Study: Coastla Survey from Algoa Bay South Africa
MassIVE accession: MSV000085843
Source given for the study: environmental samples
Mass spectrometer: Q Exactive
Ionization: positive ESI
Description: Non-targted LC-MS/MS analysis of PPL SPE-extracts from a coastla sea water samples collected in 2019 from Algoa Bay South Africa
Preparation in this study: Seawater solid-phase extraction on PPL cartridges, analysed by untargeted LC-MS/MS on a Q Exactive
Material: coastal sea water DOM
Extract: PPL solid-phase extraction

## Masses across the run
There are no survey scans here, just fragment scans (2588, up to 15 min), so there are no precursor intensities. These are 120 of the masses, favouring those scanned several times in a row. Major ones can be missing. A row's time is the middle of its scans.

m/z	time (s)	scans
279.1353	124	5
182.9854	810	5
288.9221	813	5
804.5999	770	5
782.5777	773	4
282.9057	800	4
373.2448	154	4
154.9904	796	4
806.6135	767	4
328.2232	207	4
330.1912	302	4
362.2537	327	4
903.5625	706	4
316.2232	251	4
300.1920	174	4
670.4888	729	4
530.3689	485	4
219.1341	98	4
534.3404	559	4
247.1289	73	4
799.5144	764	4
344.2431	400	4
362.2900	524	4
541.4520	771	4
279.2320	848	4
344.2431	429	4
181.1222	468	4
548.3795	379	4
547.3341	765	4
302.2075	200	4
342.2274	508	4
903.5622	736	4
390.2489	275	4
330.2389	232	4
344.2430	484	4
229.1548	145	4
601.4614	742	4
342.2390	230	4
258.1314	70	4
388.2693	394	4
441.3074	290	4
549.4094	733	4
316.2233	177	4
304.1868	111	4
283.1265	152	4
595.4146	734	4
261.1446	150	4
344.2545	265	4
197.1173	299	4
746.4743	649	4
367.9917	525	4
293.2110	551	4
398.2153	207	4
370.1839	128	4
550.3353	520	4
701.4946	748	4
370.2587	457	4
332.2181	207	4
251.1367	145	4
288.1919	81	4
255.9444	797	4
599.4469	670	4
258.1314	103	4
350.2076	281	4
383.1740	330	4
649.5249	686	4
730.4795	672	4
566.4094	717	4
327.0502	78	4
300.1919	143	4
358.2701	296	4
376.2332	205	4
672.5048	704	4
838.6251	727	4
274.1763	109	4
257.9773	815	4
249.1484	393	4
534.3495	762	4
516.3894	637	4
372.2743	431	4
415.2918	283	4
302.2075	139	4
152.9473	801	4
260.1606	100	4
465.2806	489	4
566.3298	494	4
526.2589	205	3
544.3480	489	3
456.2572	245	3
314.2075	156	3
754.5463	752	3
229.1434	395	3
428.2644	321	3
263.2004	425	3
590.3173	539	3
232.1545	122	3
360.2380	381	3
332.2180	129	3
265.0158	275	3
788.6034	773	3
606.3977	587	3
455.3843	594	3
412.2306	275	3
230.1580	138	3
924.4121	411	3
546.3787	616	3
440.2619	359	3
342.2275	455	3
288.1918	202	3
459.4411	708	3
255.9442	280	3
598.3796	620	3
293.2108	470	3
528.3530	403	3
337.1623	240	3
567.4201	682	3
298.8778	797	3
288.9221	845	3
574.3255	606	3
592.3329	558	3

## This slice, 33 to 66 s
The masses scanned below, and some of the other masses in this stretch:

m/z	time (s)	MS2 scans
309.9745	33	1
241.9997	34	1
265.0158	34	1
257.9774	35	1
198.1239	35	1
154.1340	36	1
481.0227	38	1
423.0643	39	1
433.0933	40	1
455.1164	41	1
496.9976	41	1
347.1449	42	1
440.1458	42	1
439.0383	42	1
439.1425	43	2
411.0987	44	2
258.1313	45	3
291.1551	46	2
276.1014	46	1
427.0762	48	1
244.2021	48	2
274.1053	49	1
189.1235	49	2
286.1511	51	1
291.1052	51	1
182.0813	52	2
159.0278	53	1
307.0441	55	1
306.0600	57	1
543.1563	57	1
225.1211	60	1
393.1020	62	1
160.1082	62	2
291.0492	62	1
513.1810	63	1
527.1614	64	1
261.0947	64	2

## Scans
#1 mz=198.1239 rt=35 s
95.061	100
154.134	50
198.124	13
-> Best ion formula, uncertain: C9H16N3O2+.
Assigned peaks: m/z 95.061 C5H7N2+; m/z 154.134 C8H16N3+ loss of CO2; m/z 198.124 C9H16N3O2+ precursor

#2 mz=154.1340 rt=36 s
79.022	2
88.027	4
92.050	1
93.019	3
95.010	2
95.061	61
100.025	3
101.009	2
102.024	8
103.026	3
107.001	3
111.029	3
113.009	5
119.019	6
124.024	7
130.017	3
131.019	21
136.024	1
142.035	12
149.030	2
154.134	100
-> C8H16N3+; most likely C8H15N3 as [M+H]+. No structure assigned.
Assigned peaks: m/z 95.061 C5H7N2+ loss of C3H9N; m/z 154.134 C8H16N3+ precursor

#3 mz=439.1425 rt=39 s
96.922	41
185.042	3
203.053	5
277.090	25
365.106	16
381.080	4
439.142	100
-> C15H28NaO13+; most likely C15H28O13 as [M+Na]+. No structure assigned.
Assigned peaks: m/z 185.042 C6H10NaO5+; m/z 203.053 C6H12NaO6+; m/z 277.090 C9H18NaO8+; m/z 365.106 C12H22NaO11+ loss of C3H6O2; m/z 439.142 C15H28NaO13+ precursor

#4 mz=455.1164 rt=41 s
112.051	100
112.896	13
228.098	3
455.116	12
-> Comes out with scan 3, and the two masses fit one molecule, C15H28O13, as [M+Na]+ there and [M+K]+ here. From this scan alone: Best ion formula, uncertain: C18H24NaO12+. A better scan would help confirm this.

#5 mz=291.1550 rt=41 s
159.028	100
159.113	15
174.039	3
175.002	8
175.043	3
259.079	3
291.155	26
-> Best ion formula, uncertain: C12H23N2O6+. A better scan would help confirm this.

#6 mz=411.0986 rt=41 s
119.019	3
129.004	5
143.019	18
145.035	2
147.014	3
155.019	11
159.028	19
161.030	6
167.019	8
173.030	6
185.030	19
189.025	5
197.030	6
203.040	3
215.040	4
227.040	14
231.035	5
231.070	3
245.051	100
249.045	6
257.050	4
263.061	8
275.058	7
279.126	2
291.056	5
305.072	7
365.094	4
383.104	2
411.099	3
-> Tentative formulas, best first: C12H19N4O12+, score 0.18.

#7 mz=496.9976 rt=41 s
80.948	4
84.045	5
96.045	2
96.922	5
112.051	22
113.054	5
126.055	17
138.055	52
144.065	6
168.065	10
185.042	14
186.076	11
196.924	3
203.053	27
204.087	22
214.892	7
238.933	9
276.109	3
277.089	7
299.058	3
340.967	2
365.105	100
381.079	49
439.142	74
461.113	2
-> Low-mass fragments fit 144.065 C6H10NO3+, 138.055 C7H8NO2+, 126.055 C6H8NO2+, 112.051 C4H6N3O+.

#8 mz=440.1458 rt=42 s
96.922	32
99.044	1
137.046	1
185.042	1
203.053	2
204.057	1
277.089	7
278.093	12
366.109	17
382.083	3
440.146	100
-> Ion formula C15H28NaO13+; adduct and structure open. What was isolated is the M+1 isotope of that ion.

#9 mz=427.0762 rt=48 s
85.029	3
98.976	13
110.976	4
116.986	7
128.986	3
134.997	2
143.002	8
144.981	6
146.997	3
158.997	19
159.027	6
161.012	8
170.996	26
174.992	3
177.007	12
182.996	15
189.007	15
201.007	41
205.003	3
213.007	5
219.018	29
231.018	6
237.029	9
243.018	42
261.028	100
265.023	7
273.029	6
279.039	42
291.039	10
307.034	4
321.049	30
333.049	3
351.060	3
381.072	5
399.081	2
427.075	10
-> Reads as metal adduct ion.

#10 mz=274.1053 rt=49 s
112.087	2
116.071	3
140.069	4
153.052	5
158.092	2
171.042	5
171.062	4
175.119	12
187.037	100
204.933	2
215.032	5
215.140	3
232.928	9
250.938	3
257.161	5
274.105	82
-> Best ion formula, uncertain: C13H17NNaO4+.
Assigned peaks: m/z 153.052 C6H10NaO3+; m/z 171.042 C9H8NaO2+; m/z 187.037 C9H8NaO3+ loss of C4H9NO; m/z 215.032 C10H8NaO4+ loss of C3H9N; m/z 274.105 C13H17NNaO4+ precursor

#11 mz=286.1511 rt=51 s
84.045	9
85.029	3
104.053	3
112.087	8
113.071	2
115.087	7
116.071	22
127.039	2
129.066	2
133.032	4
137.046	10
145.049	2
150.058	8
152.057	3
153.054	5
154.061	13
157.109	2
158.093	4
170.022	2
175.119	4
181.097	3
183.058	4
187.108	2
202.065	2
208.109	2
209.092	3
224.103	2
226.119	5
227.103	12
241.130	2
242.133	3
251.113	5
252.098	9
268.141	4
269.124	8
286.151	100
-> C11H20N5O4+; most likely C11H19N5O4 as [M+H]+. No structure assigned. Class: Carboxylic acids and derivatives.
Assigned peaks: m/z 84.045 C4H6NO+; m/z 85.029 C4H5O2+; m/z 112.087 C5H10N3+; m/z 113.071 C5H9N2O+; m/z 115.087 C5H11N2O+; m/z 116.071 C5H10NO2+; m/z 127.039 C6H7O3+; m/z 129.066 C5H9N2O2+; m/z 137.046 C5H5N4O+; m/z 145.049 C6H9O4+; m/z 152.057 C5H6N5O+; m/z 153.054 C8H9O3+; m/z 154.061 C6H8N3O2+; m/z 157.109 C6H13N4O+; m/z 158.093 C6H12N3O2+; m/z 175.119 C6H15N4O2+; m/z 181.097 C9H13N2O2+; m/z 187.108 C8H15N2O3+ loss of C3H5N3O; m/z 208.109 C10H14N3O2+ loss of CH6N2O2; m/z 209.092 C10H13N2O3+ loss of CH7N3O; m/z 224.103 C10H14N3O3+ loss of CH6N2O; m/z 226.119 C10H16N3O3+ loss of CH4N2O; m/z 227.103 C10H15N2O4+ loss of CH5N3; m/z 241.130 C10H17N4O3+ loss of CH3NO; m/z 268.141 C11H18N5O3+ loss of H2O; m/z 269.124 C11H17N4O4+ loss of NH3; m/z 286.151 C11H20N5O4+ precursor
Ranked candidates for C11H19N5O4 [M+H]+: NC(N)=NCCCC(NC(=O)C1CCC(=O)N1)C(=O)O: 17%; something else: 83%

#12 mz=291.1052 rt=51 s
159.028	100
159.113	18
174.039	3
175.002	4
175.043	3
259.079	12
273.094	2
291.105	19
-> Best ion formula, uncertain: C11H16N4NaO4+. This ion alone may not settle the call.
Assigned peaks: m/z 159.028 C5H4N4NaO+; m/z 159.113 C7H15N2O2+; m/z 291.105 C11H16N4NaO4+ precursor

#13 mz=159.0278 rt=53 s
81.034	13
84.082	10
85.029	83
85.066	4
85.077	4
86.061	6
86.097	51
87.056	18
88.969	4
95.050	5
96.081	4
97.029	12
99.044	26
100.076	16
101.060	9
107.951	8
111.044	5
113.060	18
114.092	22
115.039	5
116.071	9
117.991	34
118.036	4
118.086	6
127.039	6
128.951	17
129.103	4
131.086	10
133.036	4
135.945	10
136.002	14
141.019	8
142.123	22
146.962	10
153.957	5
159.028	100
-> Low-mass fragments fit 141.019 C6H5O4+, 127.039 C6H7O3+, 111.044 C6H7O2+, 99.044 C5H7O2+, 97.029 C5H5O2+, 85.029 C4H5O2+, 81.034 C5H5O+.

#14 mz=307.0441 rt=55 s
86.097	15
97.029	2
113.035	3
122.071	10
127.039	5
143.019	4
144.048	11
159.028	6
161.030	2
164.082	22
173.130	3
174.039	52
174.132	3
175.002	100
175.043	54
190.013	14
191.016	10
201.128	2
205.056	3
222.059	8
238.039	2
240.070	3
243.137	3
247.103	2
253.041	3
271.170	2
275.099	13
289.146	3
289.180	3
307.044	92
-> Losses from the precursor: C5H8O4 to 175.002. Low-mass fragments fit 122.071 C6H8N3+, 86.097 C5H12N+.

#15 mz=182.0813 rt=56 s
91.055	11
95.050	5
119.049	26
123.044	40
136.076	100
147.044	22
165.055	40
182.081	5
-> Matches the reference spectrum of Tyrosine. Formula C9H11NO3, ion [M+H]+, structure NC(Cc1ccc(O)cc1)C(=O)O. Belongs to Organic acids and derivatives / Carboxylic acids and derivatives.
Assigned peaks: m/z 91.055 C7H7+ loss of C2H5NO3; m/z 95.050 C6H7O+ loss of C3H5NO2; m/z 119.049 C8H7O+ loss of CH5NO2; m/z 123.044 C7H7O2+ loss of C2H5NO; m/z 136.076 C8H10NO+ loss of CH2O2; m/z 147.044 C9H7O2+ loss of H2O + NH3; m/z 165.055 C9H9O3+ loss of NH3; m/z 182.081 C9H12NO3+ precursor

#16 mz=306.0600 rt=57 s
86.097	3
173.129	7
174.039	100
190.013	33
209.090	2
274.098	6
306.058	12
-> Unknown.

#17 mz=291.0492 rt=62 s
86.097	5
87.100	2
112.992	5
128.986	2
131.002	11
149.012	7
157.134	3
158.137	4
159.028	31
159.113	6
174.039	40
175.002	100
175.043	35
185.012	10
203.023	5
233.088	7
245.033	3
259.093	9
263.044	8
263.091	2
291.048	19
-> [M+K]+ of C10H12N4O4; best candidate, uncertain: Deoxyinosine, O=c1[nH]cnc2c1ncn2C1CC(O)C(CO)O1. This ion alone may not settle the call.
Assigned peaks: m/z 131.002 C5H4KN2+; m/z 149.012 C5H6KN2O+; m/z 174.039 C4H6N4O4+•; m/z 175.002 C5H4KN4O+; m/z 185.012 C8H6KN2O+; m/z 203.023 C8H8KN2O2+ loss of C2H4N2O2; m/z 291.048 C10H12KN4O4+ precursor

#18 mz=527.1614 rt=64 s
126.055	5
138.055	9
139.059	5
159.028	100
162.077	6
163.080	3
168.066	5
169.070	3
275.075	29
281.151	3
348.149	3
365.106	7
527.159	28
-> Elutes with scan 17, and the two masses fit one molecule, C10H12N4O4, as [M+K]+ there and [2M+Na]+ here. Without that clue: Low-mass fragments fit 168.066 C8H10NO3+, 162.077 C6H12NO4+, 138.055 C7H8NO2+.

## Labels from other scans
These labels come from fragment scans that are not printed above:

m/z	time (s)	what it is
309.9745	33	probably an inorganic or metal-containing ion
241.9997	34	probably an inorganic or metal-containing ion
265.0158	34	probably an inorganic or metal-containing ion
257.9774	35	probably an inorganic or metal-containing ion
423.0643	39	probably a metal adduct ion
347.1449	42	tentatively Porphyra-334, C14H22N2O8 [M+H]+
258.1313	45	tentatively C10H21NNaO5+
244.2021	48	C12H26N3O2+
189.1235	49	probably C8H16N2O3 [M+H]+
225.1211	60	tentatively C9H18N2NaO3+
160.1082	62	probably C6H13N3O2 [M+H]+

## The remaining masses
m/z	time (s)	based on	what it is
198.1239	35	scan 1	tentatively C9H16N3O2+
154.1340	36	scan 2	probably C8H15N3 [M+H]+
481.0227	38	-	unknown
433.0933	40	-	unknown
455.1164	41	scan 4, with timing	tentatively C18H24NaO12+, though it may just be [M+K]+ of the molecule that gives 439.1425 (C15H28O13)
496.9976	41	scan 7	unknown
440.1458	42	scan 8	perhaps an isotope peak of C15H28NaO13+
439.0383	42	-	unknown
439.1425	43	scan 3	probably C15H28O13 [M+Na]+
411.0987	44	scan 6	unknown
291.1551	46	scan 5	tentatively C12H23N2O6+
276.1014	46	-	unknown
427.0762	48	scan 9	probably a metal adduct ion
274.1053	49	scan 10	tentatively C13H17NNaO4+
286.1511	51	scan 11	probably C11H19N5O4 [M+H]+
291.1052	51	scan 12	tentatively C11H16N4NaO4+
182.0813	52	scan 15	putatively Tyrosine, C9H11NO3 [M+H]+
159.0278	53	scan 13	unknown
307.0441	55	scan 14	unknown
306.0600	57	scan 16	unknown
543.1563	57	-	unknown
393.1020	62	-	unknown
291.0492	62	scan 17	tentatively Deoxyinosine, C10H12N4O4 [M+K]+
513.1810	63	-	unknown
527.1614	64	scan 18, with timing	probably [2M+Na]+ of the molecule that gives 291.0492 (tentatively Deoxyinosine)
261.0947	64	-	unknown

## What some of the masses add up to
- At 62 s, 2 masses probably come from one molecule, tentatively Deoxyinosine (C10H12N4O4): 291.0492 [M+K]+ and 527.1614 [2M+Na]+.